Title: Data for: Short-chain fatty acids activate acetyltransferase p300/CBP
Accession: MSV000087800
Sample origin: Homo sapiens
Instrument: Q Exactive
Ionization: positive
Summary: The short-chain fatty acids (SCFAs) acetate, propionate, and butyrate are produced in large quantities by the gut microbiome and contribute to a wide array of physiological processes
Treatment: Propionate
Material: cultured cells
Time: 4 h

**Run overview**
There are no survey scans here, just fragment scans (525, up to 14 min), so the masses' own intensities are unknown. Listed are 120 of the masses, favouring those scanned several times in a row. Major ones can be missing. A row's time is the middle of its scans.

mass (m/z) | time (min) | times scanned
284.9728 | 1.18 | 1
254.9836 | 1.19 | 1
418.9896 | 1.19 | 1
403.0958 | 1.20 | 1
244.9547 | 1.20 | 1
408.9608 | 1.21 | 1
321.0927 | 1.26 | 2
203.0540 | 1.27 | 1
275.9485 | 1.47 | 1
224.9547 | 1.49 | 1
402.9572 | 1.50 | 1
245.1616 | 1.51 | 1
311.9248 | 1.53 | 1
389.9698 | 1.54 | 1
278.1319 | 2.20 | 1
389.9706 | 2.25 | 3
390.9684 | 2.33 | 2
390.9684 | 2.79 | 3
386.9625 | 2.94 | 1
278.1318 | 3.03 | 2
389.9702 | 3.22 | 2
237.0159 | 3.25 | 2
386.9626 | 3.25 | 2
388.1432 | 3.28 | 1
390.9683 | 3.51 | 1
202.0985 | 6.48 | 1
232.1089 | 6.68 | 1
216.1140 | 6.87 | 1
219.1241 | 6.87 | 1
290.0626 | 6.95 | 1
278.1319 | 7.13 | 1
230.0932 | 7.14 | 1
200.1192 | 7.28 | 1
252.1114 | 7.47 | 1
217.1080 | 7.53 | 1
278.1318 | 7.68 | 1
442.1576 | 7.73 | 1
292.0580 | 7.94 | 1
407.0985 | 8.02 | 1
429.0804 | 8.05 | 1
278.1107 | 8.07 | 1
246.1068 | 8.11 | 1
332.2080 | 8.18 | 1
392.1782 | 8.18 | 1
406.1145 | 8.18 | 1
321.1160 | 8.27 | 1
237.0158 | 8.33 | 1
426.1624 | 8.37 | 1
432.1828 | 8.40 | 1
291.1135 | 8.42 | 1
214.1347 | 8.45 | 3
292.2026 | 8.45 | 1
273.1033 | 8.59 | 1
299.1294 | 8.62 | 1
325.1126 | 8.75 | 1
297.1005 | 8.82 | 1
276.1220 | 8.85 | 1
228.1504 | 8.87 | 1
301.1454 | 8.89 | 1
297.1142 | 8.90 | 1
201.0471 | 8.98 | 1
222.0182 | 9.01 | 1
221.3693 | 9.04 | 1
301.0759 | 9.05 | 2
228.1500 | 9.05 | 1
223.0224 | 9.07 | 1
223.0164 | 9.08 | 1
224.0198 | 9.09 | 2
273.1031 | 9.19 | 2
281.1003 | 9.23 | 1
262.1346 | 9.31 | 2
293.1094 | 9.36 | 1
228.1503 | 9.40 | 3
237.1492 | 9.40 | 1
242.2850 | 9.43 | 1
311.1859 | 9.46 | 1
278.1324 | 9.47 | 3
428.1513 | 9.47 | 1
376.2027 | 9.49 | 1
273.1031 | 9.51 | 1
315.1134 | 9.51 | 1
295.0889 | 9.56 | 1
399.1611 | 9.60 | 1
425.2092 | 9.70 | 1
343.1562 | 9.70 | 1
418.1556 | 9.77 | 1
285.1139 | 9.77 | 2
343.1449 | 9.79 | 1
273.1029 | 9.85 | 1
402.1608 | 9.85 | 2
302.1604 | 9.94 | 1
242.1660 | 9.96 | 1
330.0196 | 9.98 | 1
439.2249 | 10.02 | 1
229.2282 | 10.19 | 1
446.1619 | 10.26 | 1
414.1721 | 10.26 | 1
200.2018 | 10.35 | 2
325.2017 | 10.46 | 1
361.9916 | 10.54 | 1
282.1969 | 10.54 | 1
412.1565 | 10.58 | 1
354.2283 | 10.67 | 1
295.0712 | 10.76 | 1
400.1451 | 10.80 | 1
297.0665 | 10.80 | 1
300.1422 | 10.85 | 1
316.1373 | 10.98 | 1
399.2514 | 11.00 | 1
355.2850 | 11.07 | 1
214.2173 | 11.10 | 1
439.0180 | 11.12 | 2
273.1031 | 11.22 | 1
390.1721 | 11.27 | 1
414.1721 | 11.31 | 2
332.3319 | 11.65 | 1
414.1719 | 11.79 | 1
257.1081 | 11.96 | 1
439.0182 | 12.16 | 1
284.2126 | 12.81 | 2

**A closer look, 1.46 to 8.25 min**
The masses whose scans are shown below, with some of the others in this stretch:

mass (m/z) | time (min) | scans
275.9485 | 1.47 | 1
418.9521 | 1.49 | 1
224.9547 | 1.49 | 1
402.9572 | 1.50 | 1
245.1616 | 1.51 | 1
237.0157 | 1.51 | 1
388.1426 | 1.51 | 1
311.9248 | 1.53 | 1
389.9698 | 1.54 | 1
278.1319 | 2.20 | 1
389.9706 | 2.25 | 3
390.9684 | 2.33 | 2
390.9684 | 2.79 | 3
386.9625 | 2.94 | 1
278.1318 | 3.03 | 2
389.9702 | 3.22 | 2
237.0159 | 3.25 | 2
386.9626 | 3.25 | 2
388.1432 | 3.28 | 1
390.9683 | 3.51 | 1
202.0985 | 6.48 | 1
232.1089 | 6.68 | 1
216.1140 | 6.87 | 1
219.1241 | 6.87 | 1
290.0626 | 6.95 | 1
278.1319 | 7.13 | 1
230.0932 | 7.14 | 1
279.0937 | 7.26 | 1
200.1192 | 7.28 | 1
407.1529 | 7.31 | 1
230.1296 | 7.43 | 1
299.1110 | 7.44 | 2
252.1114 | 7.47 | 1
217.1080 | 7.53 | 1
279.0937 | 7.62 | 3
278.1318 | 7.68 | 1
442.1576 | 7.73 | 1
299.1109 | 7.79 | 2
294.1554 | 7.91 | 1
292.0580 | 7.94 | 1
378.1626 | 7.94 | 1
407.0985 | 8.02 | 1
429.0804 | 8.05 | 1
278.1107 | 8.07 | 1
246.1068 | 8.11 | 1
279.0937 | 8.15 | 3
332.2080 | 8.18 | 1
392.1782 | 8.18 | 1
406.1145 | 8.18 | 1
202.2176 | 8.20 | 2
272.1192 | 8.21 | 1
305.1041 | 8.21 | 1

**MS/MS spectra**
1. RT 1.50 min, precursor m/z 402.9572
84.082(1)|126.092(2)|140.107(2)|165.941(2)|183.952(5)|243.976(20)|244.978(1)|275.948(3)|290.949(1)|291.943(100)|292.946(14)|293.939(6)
Reads as inorganic or metal-containing ion.

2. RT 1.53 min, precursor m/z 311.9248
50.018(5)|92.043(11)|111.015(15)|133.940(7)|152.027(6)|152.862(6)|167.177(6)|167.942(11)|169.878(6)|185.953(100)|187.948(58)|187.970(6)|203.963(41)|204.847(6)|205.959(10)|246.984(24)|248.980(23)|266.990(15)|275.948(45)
Reads as inorganic or metal-containing ion.

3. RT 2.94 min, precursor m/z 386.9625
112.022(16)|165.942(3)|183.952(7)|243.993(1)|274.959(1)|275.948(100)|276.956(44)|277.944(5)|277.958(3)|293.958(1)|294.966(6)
Reads as inorganic or metal-containing ion.

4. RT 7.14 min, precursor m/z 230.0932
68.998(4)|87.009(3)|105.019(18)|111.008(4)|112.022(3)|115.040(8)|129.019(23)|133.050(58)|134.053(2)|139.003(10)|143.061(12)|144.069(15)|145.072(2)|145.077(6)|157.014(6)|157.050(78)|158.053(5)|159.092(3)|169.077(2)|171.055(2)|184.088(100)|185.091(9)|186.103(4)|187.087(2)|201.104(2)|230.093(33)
Likely formula C12H11N3O2 ([M+H]+, ion C12H12N3O2+). Much of the strong signal is not assigned to this ion.

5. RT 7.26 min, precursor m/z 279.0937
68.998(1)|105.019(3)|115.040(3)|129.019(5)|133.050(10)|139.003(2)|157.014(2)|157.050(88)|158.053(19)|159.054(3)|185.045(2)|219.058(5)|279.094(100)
Best ion formula, uncertain: C18H16OP+. Much of the strong signal is not assigned to this ion.

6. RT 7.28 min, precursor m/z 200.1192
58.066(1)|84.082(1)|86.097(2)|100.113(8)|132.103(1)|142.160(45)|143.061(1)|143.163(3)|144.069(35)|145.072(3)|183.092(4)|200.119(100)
Ion formula C12H14N3+; adduct and structure open.

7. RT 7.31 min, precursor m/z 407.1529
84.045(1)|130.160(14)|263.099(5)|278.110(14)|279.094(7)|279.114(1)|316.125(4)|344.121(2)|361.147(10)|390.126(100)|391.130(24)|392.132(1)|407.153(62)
Losses from the precursor: NH3 to 390.126, C5H7NO3 to 278.110. Small ions: 130.160 C8H20N+.

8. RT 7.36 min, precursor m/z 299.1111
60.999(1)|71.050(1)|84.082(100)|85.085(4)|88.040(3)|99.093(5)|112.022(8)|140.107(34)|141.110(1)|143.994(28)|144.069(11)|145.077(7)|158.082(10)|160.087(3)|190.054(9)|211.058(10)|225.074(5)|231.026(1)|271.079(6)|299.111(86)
Small ions: 158.082 C7H12NO3+, 145.077 C9H9N2+, 140.107 C8H14NO+, 99.093 C5H11N2+.

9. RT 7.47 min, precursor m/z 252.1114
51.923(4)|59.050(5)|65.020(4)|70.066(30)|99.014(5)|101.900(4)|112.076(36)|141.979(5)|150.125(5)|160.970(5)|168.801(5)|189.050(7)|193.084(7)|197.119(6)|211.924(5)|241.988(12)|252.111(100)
Ion formula C13H15N3NaO+; adduct and structure open. This ion alone may not settle the call.

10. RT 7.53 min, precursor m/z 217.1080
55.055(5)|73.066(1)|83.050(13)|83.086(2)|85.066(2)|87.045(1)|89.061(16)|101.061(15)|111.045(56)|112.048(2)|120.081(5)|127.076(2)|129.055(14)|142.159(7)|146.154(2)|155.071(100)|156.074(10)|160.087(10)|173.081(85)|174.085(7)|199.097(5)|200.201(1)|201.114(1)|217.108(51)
[M+H]+ of C10H16O5; best candidate, uncertain: Lactone G (AA-DEG), O=C1CCCCC(=O)OCCOCCO1.
Annotated peaks:
- 217.108 precursor
- 199.097 C10H15O4+ (H2O lost)
- 173.081 C8H13O4+ (C2H4O lost)
- 155.071 C8H11O3+ (C2H6O2 lost)
- 129.055 C6H9O3+ (C4H8O2 lost)
- 111.045 C6H7O2+
- 101.061 C5H9O2+
- 89.061 C4H9O2+
- 83.050 C5H7O+
- 55.055 C4H7+
Ranked candidates for C10H16O5 [M+H]+:
- Lactone G (AA-DEG), O=C1CCCCC(=O)OCCOCCO1 0.62
- not listed 0.38

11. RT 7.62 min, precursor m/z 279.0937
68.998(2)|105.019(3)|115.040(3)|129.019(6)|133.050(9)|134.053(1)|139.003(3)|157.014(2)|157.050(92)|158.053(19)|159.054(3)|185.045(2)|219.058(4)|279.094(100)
Best ion formula, uncertain: C18H16OP+. Much of the strong signal is not assigned to this ion.

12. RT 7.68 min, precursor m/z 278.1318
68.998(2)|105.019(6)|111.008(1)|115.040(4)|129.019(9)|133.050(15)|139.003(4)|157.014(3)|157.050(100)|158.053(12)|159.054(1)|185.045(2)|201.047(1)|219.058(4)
[M+H]+ of C12H20O7; best candidate, uncertain: Triethyl citrate, CCOC(=O)CC(O)(CC(=O)OCC)C(=O)OCC. The selected precursor is its M+1 isotope peak.

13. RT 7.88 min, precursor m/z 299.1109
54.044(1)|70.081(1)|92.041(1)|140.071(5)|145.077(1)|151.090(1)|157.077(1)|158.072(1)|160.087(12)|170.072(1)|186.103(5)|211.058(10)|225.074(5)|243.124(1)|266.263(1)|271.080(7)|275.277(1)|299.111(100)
Likely Triethyl citrate, CCOC(=O)CC(O)(CC(=O)OCC)C(=O)OCC (C12H20O7, [M+Na]+). Likely class: Carboxylic acids and derivatives.
Annotated peaks:
- 299.111 precursor
- 271.080 C10H16NaO7+ (C2H4 lost)
- 225.074 C9H14NaO5+ (C3H6O2 lost)
- 211.058 C8H12NaO5+ (C4H8O2 lost)
Ranked candidates for C12H20O7 [M+Na]+:
- Triethyl citrate, CCOC(=O)CC(O)(CC(=O)OCC)C(=O)OCC 0.73
- not listed 0.27

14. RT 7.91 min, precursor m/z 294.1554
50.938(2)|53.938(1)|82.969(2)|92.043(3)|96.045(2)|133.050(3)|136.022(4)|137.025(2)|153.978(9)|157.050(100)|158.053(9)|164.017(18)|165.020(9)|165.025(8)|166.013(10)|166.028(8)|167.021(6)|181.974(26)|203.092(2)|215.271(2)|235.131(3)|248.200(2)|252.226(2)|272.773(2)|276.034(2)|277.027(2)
Likely Triethyl citrate, CCOC(=O)CC(O)(CC(=O)OCC)C(=O)OCC (C12H20O7, [M+NH4]+). This scan alone may not settle the call.
Annotated peaks:
- 157.050 C7H9O4+
Ranked candidates for C12H20O7 [M+NH4]+:
- Triethyl citrate, CCOC(=O)CC(O)(CC(=O)OCC)C(=O)OCC 0.83
- not listed 0.17

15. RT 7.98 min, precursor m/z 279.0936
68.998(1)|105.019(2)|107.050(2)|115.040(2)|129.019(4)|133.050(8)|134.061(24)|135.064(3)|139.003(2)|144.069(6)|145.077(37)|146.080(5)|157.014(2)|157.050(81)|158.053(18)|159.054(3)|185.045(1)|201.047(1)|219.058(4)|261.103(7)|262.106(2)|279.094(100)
Best ion formula, uncertain: C18H16OP+. This scan alone may not settle the call.

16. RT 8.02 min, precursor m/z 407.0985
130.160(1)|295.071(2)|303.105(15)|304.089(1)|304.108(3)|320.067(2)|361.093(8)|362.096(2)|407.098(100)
Losses from the precursor: CH2O2 to 361.093. Small ions: 130.160 C8H20N+.

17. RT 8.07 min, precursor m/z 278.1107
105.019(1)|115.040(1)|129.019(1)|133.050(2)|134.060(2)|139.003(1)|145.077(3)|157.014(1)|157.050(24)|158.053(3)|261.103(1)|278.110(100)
Small ions: 157.050 C7H9O4+, 133.050 C5H9O4+, 129.019 C5H5O4+.

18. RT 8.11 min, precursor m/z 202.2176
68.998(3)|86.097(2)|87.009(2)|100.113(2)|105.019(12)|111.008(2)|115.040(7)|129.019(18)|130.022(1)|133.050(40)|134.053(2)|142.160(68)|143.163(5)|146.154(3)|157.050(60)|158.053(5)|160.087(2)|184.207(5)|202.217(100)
Likely formula C12H27NO ([M+H]+, ion C12H28NO+).

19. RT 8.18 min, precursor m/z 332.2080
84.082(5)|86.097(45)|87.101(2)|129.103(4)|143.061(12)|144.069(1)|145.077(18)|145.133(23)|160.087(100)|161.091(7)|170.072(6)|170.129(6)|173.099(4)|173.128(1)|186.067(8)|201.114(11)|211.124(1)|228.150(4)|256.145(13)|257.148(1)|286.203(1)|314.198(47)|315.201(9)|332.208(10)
Losses from the precursor: H2O to 314.198. Small ions: 170.072 C10H8N3+, 160.087 C9H10N3+, 145.077 C9H9N2+, 143.061 C9H7N2+.

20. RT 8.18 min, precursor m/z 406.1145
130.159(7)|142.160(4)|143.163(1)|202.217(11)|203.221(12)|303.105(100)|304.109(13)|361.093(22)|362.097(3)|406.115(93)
Losses from the precursor: CH3NO to 361.093. Small ions: 130.159 C8H20N+.

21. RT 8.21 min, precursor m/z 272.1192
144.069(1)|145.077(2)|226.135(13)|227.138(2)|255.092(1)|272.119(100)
Ion formula C18H14N3+; adduct and structure open. This scan alone may not settle the call.

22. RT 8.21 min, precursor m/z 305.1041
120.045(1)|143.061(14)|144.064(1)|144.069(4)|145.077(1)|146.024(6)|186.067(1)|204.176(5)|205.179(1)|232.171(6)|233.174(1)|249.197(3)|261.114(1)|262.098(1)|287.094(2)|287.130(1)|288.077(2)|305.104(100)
Likely formula C17H12N4O2 ([M+H]+, ion C17H13N4O2+).
Annotated peaks:
- 305.104 precursor
- 288.077 C17H10N3O2+ (NH3 lost)
- 287.094 C17H11N4O+ (H2O lost)
- 261.114 C16H13N4+ (CO2 lost)
- 186.067 C10H8N3O+
- 145.077 C9H9N2+
- 144.069 C9H8N2+•
- 143.061 C9H7N2+
Ranked candidates for C17H12N4O2 [M+H]+:
- O=c1[nH]c2ccccc2c(=O)n1N=Cc1c[nH]c2ccccc12 0.19
- O=c1[nH]c2ccccc2c(=O)n1Nc1ccc2ccccc2n1 (in silico) 0.14
- not listed 0.67

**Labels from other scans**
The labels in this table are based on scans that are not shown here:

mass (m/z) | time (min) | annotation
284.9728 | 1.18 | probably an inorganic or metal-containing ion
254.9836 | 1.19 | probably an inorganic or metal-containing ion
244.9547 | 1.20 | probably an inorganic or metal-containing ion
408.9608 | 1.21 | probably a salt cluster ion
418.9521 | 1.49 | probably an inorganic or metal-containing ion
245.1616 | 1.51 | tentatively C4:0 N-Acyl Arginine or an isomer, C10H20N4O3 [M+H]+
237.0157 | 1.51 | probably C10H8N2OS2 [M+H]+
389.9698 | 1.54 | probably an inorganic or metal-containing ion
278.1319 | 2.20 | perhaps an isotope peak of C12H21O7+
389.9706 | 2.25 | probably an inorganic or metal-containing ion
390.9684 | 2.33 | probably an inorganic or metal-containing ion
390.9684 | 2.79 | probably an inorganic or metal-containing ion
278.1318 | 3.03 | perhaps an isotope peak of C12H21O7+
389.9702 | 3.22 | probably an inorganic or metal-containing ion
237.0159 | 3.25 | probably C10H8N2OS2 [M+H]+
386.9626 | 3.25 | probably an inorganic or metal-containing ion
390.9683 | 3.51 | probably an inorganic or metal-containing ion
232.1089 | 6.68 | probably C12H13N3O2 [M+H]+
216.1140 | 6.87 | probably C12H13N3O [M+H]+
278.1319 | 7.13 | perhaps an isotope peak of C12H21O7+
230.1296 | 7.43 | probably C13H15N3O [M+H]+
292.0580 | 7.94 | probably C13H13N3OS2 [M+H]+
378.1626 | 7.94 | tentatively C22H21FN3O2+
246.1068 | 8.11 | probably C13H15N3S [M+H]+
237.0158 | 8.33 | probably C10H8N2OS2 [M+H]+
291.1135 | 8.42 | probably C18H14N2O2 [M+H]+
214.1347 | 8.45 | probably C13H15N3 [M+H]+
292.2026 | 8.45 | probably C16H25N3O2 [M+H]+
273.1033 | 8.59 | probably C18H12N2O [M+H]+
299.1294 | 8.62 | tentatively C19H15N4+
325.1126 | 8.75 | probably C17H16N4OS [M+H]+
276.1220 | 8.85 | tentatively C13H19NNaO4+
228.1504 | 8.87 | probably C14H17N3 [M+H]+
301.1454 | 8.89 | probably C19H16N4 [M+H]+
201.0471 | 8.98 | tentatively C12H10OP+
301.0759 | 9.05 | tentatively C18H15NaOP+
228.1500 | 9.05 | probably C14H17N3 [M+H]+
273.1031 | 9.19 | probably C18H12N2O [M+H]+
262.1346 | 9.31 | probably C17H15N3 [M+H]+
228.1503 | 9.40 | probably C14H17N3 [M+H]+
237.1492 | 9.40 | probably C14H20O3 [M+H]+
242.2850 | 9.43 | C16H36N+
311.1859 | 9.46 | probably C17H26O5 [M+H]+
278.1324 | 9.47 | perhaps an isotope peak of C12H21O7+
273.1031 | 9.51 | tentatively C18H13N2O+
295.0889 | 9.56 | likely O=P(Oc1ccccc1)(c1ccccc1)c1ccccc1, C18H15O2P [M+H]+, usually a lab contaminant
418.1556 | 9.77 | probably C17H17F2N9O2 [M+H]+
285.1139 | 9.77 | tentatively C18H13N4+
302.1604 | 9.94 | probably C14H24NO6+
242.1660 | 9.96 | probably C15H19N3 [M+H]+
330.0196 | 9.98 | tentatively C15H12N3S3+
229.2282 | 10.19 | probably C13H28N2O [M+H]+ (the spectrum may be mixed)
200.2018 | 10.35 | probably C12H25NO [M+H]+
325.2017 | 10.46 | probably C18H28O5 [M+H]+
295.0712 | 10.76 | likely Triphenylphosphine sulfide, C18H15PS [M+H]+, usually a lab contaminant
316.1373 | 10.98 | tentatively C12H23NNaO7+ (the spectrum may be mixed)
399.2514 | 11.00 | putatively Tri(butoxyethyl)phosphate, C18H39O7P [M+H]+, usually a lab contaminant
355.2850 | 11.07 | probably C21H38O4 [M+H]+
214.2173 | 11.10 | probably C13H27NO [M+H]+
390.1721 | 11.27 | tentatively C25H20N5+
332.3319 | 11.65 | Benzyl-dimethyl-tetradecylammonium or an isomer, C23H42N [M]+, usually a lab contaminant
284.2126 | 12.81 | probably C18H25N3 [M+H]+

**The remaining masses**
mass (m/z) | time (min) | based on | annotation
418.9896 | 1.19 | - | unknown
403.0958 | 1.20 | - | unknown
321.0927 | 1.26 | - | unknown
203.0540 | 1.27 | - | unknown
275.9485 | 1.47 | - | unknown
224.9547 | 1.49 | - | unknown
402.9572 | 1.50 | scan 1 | probably an inorganic or metal-containing ion
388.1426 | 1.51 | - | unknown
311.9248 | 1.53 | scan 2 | probably an inorganic or metal-containing ion
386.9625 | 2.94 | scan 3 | probably an inorganic or metal-containing ion
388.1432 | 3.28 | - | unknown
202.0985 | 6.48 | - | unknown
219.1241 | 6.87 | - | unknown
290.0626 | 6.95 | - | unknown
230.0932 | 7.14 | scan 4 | probably C12H11N3O2 [M+H]+ (the spectrum may be mixed)
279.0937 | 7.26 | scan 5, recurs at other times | tentatively C18H16OP+ (the spectrum may be mixed) (perhaps background, or a peak's tail)
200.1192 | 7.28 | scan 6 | probably C12H14N3+
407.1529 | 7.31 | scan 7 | unknown
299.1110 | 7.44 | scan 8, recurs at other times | unknown (perhaps background, or a peak's tail)
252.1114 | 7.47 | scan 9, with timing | probably [M+Na]+ of the molecule that gives 230.1296 (C13H15N3O)
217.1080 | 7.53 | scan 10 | tentatively Lactone G (AA-DEG), C10H16O5 [M+H]+, usually a lab contaminant
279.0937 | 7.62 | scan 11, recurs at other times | tentatively C18H16OP+ (the spectrum may be mixed) (perhaps background, or a peak's tail)
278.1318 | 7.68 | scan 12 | perhaps an isotope peak of C12H21O7+
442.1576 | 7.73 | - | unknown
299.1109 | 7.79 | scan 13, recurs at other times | likely Triethyl citrate, C12H20O7 [M+Na]+, usually a lab contaminant (perhaps background, or a peak's tail)
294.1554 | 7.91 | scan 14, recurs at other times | likely Triethyl citrate, C12H20O7 [M+NH4]+, usually a lab contaminant (perhaps background, or a peak's tail)
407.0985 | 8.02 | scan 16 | unknown
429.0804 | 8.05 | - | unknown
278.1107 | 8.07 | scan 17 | unknown
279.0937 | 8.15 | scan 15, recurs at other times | tentatively C18H16OP+ (perhaps background, or a peak's tail)
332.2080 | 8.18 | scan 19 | unknown
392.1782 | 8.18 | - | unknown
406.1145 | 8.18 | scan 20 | unknown
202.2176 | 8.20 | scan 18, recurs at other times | probably C12H27NO [M+H]+ (perhaps background, or a peak's tail)
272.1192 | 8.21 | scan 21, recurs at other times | probably C18H14N3+ (perhaps background, or a peak's tail)
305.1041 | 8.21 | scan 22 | probably C17H12N4O2 [M+H]+
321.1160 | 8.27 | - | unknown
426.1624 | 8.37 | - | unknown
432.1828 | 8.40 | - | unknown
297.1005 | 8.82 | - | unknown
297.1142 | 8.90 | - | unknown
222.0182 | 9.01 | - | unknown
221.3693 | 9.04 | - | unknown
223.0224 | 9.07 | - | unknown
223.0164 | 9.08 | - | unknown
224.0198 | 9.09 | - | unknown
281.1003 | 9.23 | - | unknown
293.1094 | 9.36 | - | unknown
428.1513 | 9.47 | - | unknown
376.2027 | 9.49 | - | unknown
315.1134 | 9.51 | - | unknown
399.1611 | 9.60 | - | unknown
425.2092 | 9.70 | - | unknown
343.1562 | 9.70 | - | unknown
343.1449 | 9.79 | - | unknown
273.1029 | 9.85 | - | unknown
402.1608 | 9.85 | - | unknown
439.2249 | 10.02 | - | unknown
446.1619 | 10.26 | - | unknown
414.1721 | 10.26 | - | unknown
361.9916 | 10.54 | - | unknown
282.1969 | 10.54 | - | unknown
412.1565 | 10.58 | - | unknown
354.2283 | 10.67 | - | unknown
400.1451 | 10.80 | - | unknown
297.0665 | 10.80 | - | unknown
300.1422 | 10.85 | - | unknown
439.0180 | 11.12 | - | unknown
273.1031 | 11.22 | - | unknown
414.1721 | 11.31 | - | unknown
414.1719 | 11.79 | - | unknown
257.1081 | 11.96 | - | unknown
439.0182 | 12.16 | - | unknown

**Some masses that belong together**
- At 7.43 min, 2 masses probably come from one molecule, C13H15N3O: 230.1296 [M+H]+ and 252.1114 [M+Na]+.